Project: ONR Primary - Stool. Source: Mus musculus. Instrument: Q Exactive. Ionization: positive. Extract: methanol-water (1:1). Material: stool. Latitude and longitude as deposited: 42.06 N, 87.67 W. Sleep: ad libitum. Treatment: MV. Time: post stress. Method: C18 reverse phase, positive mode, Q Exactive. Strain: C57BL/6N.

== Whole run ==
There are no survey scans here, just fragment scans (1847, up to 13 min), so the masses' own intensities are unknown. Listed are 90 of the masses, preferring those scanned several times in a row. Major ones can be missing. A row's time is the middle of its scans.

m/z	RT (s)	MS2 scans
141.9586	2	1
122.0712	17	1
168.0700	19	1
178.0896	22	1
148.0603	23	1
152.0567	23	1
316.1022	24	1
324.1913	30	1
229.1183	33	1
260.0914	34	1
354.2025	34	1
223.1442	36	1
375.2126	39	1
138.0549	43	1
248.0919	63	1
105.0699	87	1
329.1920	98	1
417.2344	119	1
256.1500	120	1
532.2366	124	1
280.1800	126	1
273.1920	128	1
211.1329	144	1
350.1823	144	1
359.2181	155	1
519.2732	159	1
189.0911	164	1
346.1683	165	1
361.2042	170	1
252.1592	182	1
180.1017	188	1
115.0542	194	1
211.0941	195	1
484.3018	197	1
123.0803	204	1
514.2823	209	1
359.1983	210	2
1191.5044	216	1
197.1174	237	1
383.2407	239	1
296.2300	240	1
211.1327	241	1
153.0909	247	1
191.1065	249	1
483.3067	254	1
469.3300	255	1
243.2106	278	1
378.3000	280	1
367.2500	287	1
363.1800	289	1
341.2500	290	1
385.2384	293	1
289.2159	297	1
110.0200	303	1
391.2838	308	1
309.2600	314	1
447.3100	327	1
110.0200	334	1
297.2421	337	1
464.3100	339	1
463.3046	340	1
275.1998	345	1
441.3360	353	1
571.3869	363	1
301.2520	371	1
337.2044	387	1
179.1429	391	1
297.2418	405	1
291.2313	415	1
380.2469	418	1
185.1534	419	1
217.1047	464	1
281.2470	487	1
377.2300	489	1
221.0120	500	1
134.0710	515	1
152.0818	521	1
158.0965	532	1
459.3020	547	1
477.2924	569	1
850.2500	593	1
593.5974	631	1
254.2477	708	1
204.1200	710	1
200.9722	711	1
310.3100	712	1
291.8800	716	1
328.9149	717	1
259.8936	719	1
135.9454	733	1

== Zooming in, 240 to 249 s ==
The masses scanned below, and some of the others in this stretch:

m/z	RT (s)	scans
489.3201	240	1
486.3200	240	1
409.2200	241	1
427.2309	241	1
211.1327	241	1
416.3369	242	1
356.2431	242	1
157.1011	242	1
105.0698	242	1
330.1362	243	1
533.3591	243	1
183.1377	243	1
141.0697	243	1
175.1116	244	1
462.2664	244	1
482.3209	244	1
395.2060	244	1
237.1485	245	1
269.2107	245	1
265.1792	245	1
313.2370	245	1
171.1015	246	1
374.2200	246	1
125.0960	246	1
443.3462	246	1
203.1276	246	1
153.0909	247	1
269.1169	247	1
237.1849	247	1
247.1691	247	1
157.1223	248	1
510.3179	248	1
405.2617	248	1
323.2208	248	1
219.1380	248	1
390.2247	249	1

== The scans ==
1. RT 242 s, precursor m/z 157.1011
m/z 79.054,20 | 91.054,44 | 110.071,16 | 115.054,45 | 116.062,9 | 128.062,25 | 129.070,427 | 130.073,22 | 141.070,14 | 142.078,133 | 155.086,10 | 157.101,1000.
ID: Ion formula C12H13+; adduct and structure open. Possibly formed in the source.
Fragment ions:
- 157.101 C12H13+ (precursor)
- 142.078 C11H10+•
- 129.070 C10H9+ loss of C2H4
- 115.054 C9H7+ loss of C3H6
- 91.054 C7H7+ loss of C5H6
- 79.054 C6H7+ loss of C6H6

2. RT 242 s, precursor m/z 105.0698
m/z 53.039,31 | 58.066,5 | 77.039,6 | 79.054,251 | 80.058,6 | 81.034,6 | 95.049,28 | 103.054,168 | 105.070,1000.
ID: Ion formula C8H9+; adduct and structure open.
Fragment ions:
- 105.070 C8H9+ (precursor)
- 79.054 C6H7+ loss of C2H2
- 53.039 C4H5+ loss of C4H4

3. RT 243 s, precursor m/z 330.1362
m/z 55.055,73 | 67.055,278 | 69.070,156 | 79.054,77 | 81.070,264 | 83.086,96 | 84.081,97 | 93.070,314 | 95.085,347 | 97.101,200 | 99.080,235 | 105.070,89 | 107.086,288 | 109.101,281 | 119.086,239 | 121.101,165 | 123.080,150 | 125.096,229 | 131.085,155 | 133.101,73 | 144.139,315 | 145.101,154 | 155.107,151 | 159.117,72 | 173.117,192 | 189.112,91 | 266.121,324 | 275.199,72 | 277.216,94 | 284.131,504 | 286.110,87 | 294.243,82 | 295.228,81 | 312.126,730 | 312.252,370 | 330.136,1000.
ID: Tentative composition C15H24NO5S+.
Fragment ions:
- 330.136 C15H24NO5S+ (precursor)
- 312.126 C15H22NO4S+ loss of H2O
- 286.110 C13H20NO4S+ loss of C2H4O
- 284.131 C14H22NO3S+ loss of CH2O2
- 266.121 C14H20NO2S+ loss of CH2O2 + H2O
- 189.112 C9H17O4+
- 173.117 C9H17O3+
- 159.117 C12H15+
- 155.107 C9H15O2+
- 145.101 C11H13+
- 144.139 C8H18NO+
- 133.101 C10H13+
- 131.085 C10H11+
- 125.096 C8H13O+
- 123.080 C8H11O+
- 121.101 C9H13+
- 119.086 C9H11+
- 109.101 C8H13+
- 107.086 C8H11+
- 105.070 C8H9+
- 99.080 C6H11O+
- 97.101 C7H13+
- 95.085 C7H11+
- 93.070 C7H9+
- 84.081 C5H10N+
- 83.086 C6H11+
- 81.070 C6H9+
- 79.054 C6H7+
- 69.070 C5H9+
- 67.055 C5H7+
- 55.055 C4H7+

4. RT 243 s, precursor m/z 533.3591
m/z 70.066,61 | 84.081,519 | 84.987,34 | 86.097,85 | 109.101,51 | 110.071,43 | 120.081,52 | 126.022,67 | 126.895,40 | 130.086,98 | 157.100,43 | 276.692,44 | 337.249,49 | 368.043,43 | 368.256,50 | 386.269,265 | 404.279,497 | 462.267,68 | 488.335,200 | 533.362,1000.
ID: Formula candidates: C30H49N2O6+ 0.12. By mass alone: 130.086 C6H12NO2+, 120.081 C8H10N+, 110.071 C5H8N3+, 109.101 C8H13+, 86.097 C5H12N+, 84.081 C5H10N+, 70.066 C4H8N+. Possible markers: 86.097 (leucine or isoleucine immonium), 84.081 (lysine or pipecolate immonium).

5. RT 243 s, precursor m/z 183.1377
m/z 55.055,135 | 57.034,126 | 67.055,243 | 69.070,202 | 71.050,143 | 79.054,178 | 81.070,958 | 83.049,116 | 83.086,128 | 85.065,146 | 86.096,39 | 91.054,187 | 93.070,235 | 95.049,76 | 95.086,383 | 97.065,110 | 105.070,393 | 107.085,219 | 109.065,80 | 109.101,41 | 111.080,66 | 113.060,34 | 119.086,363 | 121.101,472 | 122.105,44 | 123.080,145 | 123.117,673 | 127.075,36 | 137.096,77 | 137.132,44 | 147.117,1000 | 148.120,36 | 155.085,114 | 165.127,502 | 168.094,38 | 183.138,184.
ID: Ion formula C11H19O2+; adduct and structure open.
Fragment ions:
- 183.138 C11H19O2+ (precursor)
- 165.127 C11H17O+ loss of H2O
- 147.117 C11H15+ loss of 2 H2O
- 137.132 C10H17+ loss of CH2O2
- 137.096 C9H13O+ loss of C2H6O
- 123.117 C9H15+ loss of C2H4O2
- 123.080 C8H11O+ loss of C3H8O
- 121.101 C9H13+ loss of C2H6O2
- 119.086 C9H11+
- 111.080 C7H11O+ loss of C4H8O
- 109.101 C8H13+ loss of C3H6O2
- 109.065 C7H9O+ loss of C4H10O
- 107.085 C8H11+ loss of C3H8O2
- 105.070 C8H9+
- 97.065 C6H9O+ loss of C5H10O
- 95.086 C7H11+ loss of C4H8O2
- 95.049 C6H7O+ loss of C5H12O
- 93.070 C7H9+ loss of C4H10O2
- 91.054 C7H7+
- 85.065 C5H9O+ loss of C6H10O
- 83.086 C6H11+
- 83.049 C5H7O+
- 81.070 C6H9+
- 79.054 C6H7+
- 71.050 C4H7O+
- 69.070 C5H9+
- 67.055 C5H7+
- 57.034 C3H5O+
- 55.055 C4H7+

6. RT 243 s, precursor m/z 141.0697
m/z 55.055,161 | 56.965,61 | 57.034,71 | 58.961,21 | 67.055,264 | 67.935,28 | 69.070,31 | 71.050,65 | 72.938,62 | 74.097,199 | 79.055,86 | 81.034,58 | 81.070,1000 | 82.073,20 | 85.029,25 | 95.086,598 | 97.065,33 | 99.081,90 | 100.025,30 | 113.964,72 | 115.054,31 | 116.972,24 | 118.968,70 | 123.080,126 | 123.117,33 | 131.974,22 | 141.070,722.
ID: Tentative composition C11H9+.

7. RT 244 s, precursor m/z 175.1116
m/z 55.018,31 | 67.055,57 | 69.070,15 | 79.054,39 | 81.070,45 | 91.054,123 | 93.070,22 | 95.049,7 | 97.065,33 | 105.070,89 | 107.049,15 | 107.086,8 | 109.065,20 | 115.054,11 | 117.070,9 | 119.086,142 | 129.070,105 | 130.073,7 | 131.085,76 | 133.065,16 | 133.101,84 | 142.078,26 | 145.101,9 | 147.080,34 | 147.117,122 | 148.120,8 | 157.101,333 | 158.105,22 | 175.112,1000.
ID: Ion formula C12H15O+; adduct and structure open. Possibly formed in the source.
Fragment ions:
- 175.112 C12H15O+ (precursor)
- 157.101 C12H13+ loss of H2O
- 147.117 C11H15+ loss of CO
- 147.080 C10H11O+ loss of C2H4
- 133.101 C10H13+ loss of C2H2O
- 133.065 C9H9O+ loss of C3H6
- 131.085 C10H11+ loss of C2H4O
- 129.070 C10H9+ loss of C2H6O
- 119.086 C9H11+ loss of C3H4O
- 109.065 C7H9O+ loss of C5H6
- 107.049 C7H7O+ loss of C5H8
- 105.070 C8H9+ loss of C4H6O
- 97.065 C6H9O+ loss of C6H6
- 93.070 C7H9+ loss of C5H6O
- 91.054 C7H7+ loss of C5H8O
- 81.070 C6H9+ loss of C6H6O
- 79.054 C6H7+ loss of C6H8O
- 69.070 C5H9+
- 67.055 C5H7+
- 55.018 C3H3O+

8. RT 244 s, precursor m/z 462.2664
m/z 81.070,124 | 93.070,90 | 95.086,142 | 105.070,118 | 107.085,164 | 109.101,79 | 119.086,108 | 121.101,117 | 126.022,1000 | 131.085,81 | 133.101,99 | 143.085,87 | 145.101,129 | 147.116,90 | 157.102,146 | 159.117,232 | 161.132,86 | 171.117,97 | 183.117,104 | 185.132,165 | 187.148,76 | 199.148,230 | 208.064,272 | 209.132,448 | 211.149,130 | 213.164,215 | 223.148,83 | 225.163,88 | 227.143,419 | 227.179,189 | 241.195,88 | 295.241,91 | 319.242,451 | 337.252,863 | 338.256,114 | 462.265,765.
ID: Tentative composition C26H40NO4S+.
Fragment ions:
- 462.265 C26H40NO4S+ (precursor)
- 337.252 C24H33O+
- 319.242 C24H31+
- 295.241 C22H31+
- 241.195 C18H25+
- 227.179 C17H23+
- 227.143 C16H19O+
- 225.163 C17H21+
- 223.148 C17H19+
- 213.164 C16H21+
- 211.149 C16H19+
- 209.132 C16H17+
- 208.064 C7H14NO4S+
- 199.148 C15H19+
- 187.148 C14H19+
- 185.132 C14H17+
- 183.117 C14H15+
- 171.117 C13H15+
- 161.132 C12H17+
- 159.117 C12H15+
- 157.102 C12H13+
- 147.116 C11H15+
- 145.101 C11H13+
- 143.085 C11H11+
- 133.101 C10H13+
- 131.085 C10H11+
- 126.022 C2H8NO3S+
- 121.101 C9H13+
- 119.086 C9H11+
- 109.101 C8H13+
- 107.085 C8H11+
- 105.070 C8H9+
- 95.086 C7H11+
- 93.070 C7H9+
- 81.070 C6H9+

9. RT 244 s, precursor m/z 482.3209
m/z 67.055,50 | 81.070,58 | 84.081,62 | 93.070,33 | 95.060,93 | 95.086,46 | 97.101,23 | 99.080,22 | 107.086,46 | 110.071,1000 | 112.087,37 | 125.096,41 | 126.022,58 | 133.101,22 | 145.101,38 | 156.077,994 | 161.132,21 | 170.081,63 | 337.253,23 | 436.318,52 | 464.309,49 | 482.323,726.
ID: Formula candidates: C25H44N3O6+ 0.55. If right, neutral C25H43N3O6, [M+H]+. Under C25H44N3O6+: fragment formulas: 436.318 C24H42N3O4+, 170.081 C8H12NO3+, 156.077 C6H10N3O2+, 125.096 C8H13O+, 110.071 C5H8N3+, 107.086 C8H11+, 95.086 C7H11+, 95.060 C5H7N2+, 84.081 C5H10N+, 81.070 C6H9+, 67.055 C5H7+.

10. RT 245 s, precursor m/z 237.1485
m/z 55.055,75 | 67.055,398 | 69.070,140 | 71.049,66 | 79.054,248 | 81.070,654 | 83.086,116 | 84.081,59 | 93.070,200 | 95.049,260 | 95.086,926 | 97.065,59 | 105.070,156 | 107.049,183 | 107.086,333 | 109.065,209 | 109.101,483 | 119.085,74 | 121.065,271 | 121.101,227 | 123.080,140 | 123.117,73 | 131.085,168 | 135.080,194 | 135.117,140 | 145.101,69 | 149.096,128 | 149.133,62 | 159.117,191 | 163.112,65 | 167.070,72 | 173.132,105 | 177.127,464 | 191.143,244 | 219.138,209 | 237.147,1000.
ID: Ion formula C14H21O3+; adduct and structure open.
Fragment ions:
- 237.147 C14H21O3+ (precursor)
- 219.138 C14H19O2+ loss of H2O
- 191.143 C13H19O+ loss of CH2O2
- 177.127 C12H17O+ loss of C2H4O2
- 173.132 C13H17+ loss of CH2O2 + H2O
- 167.070 C9H11O3+ loss of C5H10
- 163.112 C11H15O+ loss of C3H6O2
- 159.117 C12H15+ loss of C2H6O3
- 149.133 C11H17+ loss of C3H4O3
- 149.096 C10H13O+ loss of C4H8O2
- 145.101 C11H13+ loss of C3H8O3
- 135.117 C10H15+
- 135.080 C9H11O+
- 131.085 C10H11+
- 123.117 C9H15+
- 123.080 C8H11O+
- 121.101 C9H13+
- 121.065 C8H9O+
- 119.085 C9H11+
- 109.101 C8H13+
- 109.065 C7H9O+
- 107.086 C8H11+
- 107.049 C7H7O+
- 105.070 C8H9+
- 97.065 C6H9O+
- 95.086 C7H11+
- 95.049 C6H7O+
- 93.070 C7H9+
- 83.086 C6H11+
- 81.070 C6H9+
- 79.054 C6H7+
- 71.049 C4H7O+
- 69.070 C5H9+
- 67.055 C5H7+
- 55.055 C4H7+

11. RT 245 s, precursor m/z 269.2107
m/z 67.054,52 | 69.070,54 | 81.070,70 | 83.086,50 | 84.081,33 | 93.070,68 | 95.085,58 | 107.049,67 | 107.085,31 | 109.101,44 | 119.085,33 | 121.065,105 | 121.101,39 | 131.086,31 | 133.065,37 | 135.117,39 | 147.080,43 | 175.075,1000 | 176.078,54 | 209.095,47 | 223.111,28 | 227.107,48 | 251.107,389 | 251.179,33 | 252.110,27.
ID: Tentative composition C16H29O3+. Another ion of the same compound would help confirm this. Some main peaks are unassigned, so the spectrum may be mixed.

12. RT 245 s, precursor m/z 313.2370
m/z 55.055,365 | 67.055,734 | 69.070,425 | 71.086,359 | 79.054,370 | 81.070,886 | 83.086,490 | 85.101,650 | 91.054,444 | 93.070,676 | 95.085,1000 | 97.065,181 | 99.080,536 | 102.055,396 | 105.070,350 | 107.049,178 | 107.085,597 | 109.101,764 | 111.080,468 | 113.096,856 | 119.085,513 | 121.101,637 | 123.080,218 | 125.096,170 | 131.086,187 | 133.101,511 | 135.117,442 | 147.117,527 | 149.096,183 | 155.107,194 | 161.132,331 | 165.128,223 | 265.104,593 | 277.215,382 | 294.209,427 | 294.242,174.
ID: Ion formula C18H33O4+; adduct and structure open.
Fragment ions:
- 165.128 C11H17O+
- 161.132 C12H17+
- 155.107 C9H15O2+
- 149.096 C10H13O+
- 147.117 C11H15+
- 135.117 C10H15+
- 133.101 C10H13+
- 131.086 C10H11+
- 125.096 C8H13O+
- 123.080 C8H11O+
- 121.101 C9H13+
- 119.085 C9H11+
- 113.096 C7H13O+
- 111.080 C7H11O+
- 109.101 C8H13+
- 107.085 C8H11+
- 107.049 C7H7O+
- 105.070 C8H9+
- 99.080 C6H11O+
- 97.065 C6H9O+
- 95.085 C7H11+
- 93.070 C7H9+
- 91.054 C7H7+
- 85.101 C6H13+
- 83.086 C6H11+
- 81.070 C6H9+
- 79.054 C6H7+
- 71.086 C5H11+
- 69.070 C5H9+
- 67.055 C5H7+
- 55.055 C4H7+

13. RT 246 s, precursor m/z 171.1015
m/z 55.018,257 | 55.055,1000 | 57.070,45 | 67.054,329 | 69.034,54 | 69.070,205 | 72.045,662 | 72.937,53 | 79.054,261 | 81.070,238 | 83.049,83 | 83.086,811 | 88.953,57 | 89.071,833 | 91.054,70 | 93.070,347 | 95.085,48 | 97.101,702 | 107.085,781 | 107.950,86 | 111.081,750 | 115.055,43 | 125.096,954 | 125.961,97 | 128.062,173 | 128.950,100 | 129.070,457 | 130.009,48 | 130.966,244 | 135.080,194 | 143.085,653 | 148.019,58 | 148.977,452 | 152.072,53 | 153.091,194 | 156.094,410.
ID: Ion formula C9H15O3+; adduct and structure open. Class: Lactones.
Fragment ions:
- 153.091 C9H13O2+ loss of H2O
- 135.080 C9H11O+ loss of 2 H2O
- 125.096 C8H13O+ loss of CH2O2
- 111.081 C7H11O+ loss of C2H4O2
- 107.085 C8H11+ loss of CH2O2 + H2O
- 97.101 C7H13+ loss of C2H2O3
- 95.085 C7H11+ loss of C2H4O3
- 93.070 C7H9+ loss of C2H6O3
- 91.054 C7H7+
- 83.086 C6H11+ loss of C3H4O3
- 83.049 C5H7O+ loss of C4H8O2
- 81.070 C6H9+ loss of C3H6O3
- 79.054 C6H7+ loss of C3H8O3
- 69.070 C5H9+
- 69.034 C4H5O+
- 67.054 C5H7+
- 57.070 C4H9+
- 55.055 C4H7+
- 55.018 C3H3O+

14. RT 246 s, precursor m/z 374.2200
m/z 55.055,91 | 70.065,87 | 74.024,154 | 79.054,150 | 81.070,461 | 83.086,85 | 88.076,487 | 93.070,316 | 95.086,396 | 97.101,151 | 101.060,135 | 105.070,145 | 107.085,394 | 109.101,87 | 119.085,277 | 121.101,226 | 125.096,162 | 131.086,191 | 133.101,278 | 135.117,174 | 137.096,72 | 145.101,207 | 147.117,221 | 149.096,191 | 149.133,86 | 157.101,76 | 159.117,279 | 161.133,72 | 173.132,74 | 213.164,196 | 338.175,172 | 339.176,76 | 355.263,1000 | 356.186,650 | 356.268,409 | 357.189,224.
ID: By mass alone: 173.132 C13H17+, 161.133 C12H17+, 159.117 C12H15+, 157.101 C12H13+, 149.133 C11H17+, 149.096 C10H13O+, 147.117 C11H15+, 145.101 C11H13+, 137.096 C9H13O+, 135.117 C10H15+, 133.101 C10H13+, 131.086 C10H11+, 121.101 C9H13+, 119.085 C9H11+, 109.101 C8H13+, 107.085 C8H11+, 105.070 C8H9+, 101.060 C5H9O2+, 97.101 C7H13+, 95.086 C7H11+, 93.070 C7H9+, 88.076 C4H10NO+, 83.086 C6H11+, 81.070 C6H9+, 79.054 C6H7+, 74.024 C2H4NO2+, 70.065 C4H8N+, 55.055 C4H7+.

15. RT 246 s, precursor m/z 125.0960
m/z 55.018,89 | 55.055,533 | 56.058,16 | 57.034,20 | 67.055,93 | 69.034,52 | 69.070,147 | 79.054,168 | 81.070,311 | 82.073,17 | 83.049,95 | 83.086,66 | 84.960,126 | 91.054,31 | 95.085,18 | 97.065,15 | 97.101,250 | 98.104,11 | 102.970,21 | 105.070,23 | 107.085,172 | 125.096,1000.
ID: Ion formula C8H13O+; adduct and structure open.
Fragment ions:
- 125.096 C8H13O+ (precursor)
- 107.085 C8H11+ loss of H2O
- 97.101 C7H13+ loss of CO
- 91.054 C7H7+
- 83.086 C6H11+ loss of C2H2O
- 83.049 C5H7O+ loss of C3H6
- 81.070 C6H9+ loss of C2H4O
- 79.054 C6H7+ loss of C2H6O
- 69.070 C5H9+ loss of C3H4O
- 69.034 C4H5O+ loss of C4H8
- 67.055 C5H7+ loss of C3H6O
- 55.055 C4H7+ loss of C4H6O
- 55.018 C3H3O+ loss of C5H10

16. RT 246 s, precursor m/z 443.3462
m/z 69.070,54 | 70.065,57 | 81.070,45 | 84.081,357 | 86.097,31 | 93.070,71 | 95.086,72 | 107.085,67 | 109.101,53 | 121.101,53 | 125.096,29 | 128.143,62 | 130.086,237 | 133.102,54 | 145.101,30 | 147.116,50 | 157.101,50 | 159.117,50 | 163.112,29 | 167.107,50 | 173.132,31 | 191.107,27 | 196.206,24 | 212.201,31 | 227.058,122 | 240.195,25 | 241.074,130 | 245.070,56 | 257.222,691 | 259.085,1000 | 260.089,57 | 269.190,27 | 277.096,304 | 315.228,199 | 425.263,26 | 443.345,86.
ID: Tentative composition C24H47N2O5+. This scan alone may not settle the call.

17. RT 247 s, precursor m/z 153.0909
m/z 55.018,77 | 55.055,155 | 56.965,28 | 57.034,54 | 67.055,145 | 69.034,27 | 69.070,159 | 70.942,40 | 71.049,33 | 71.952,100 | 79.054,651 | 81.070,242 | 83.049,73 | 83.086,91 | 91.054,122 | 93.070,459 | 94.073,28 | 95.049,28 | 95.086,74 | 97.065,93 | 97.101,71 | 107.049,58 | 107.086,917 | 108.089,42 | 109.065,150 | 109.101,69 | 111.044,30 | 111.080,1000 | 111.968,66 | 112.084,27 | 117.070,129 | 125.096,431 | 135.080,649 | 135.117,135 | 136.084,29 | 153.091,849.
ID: Ion formula C9H13O2+; adduct and structure open.
Fragment ions:
- 153.091 C9H13O2+ (precursor)
- 135.080 C9H11O+ loss of H2O
- 125.096 C8H13O+ loss of CO
- 117.070 C9H9+ loss of 2 H2O
- 111.080 C7H11O+ loss of C2H2O
- 109.101 C8H13+ loss of CO2
- 109.065 C7H9O+ loss of C2H4O
- 107.086 C8H11+ loss of CH2O2
- 107.049 C7H7O+ loss of C2H6O
- 97.101 C7H13+ loss of C2O2
- 97.065 C6H9O+ loss of C3H4O
- 95.086 C7H11+ loss of C2H2O2
- 93.070 C7H9+ loss of C2H4O2
- 91.054 C7H7+ loss of C2H6O2
- 83.086 C6H11+ loss of C3H2O2
- 83.049 C5H7O+ loss of C4H6O
- 81.070 C6H9+ loss of C3H4O2
- 79.054 C6H7+ loss of C3H6O2
- 69.070 C5H9+ loss of C4H4O2
- 67.055 C5H7+ loss of C4H6O2
- 57.034 C3H5O+ loss of C6H8O
- 55.055 C4H7+ loss of C5H6O2
- 55.018 C3H3O+ loss of C6H10O

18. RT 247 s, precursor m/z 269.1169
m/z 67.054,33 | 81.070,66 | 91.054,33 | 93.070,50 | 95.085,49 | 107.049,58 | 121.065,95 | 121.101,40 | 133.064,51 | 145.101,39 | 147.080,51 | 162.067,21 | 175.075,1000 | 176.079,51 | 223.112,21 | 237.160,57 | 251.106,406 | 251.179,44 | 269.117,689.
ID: Ion formula C17H17O3+; adduct and structure open.
Fragment ions:
- 269.117 C17H17O3+ (precursor)
- 251.106 C17H15O2+ loss of H2O
- 175.075 C11H11O2+ loss of C6H6O
- 147.080 C10H11O+
- 133.064 C9H9O+
- 121.065 C8H9O+
- 107.049 C7H7O+
- 95.085 C7H11+
- 93.070 C7H9+
- 81.070 C6H9+

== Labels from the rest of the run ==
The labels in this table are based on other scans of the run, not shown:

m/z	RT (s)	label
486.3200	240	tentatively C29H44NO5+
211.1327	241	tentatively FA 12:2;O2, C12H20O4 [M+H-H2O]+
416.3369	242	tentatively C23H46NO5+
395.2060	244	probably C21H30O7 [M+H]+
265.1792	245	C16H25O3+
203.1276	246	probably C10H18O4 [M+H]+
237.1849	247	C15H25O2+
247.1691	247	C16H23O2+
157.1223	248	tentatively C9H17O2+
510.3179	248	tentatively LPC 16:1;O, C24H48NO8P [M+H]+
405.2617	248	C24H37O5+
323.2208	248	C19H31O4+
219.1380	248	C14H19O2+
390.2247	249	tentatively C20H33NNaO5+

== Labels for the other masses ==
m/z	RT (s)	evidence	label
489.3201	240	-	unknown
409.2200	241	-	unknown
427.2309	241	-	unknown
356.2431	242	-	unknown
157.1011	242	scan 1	C12H13+
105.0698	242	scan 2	C8H9+
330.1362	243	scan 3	tentatively C15H24NO5S+
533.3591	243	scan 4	unknown
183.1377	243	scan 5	C11H19O2+
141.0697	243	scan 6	tentatively C11H9+
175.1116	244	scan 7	C12H15O+
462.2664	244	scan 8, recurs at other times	tentatively C26H40NO4S+ (perhaps background, or a peak's tail)
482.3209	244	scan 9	unknown
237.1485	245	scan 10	C14H21O3+
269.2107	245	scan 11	tentatively C16H29O3+ (the spectrum may be mixed)
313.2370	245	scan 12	C18H33O4+
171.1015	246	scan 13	C9H15O3+
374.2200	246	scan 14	unknown
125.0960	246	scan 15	C8H13O+
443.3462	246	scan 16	tentatively C24H47N2O5+
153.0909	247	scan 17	C9H13O2+
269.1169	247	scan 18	C17H17O3+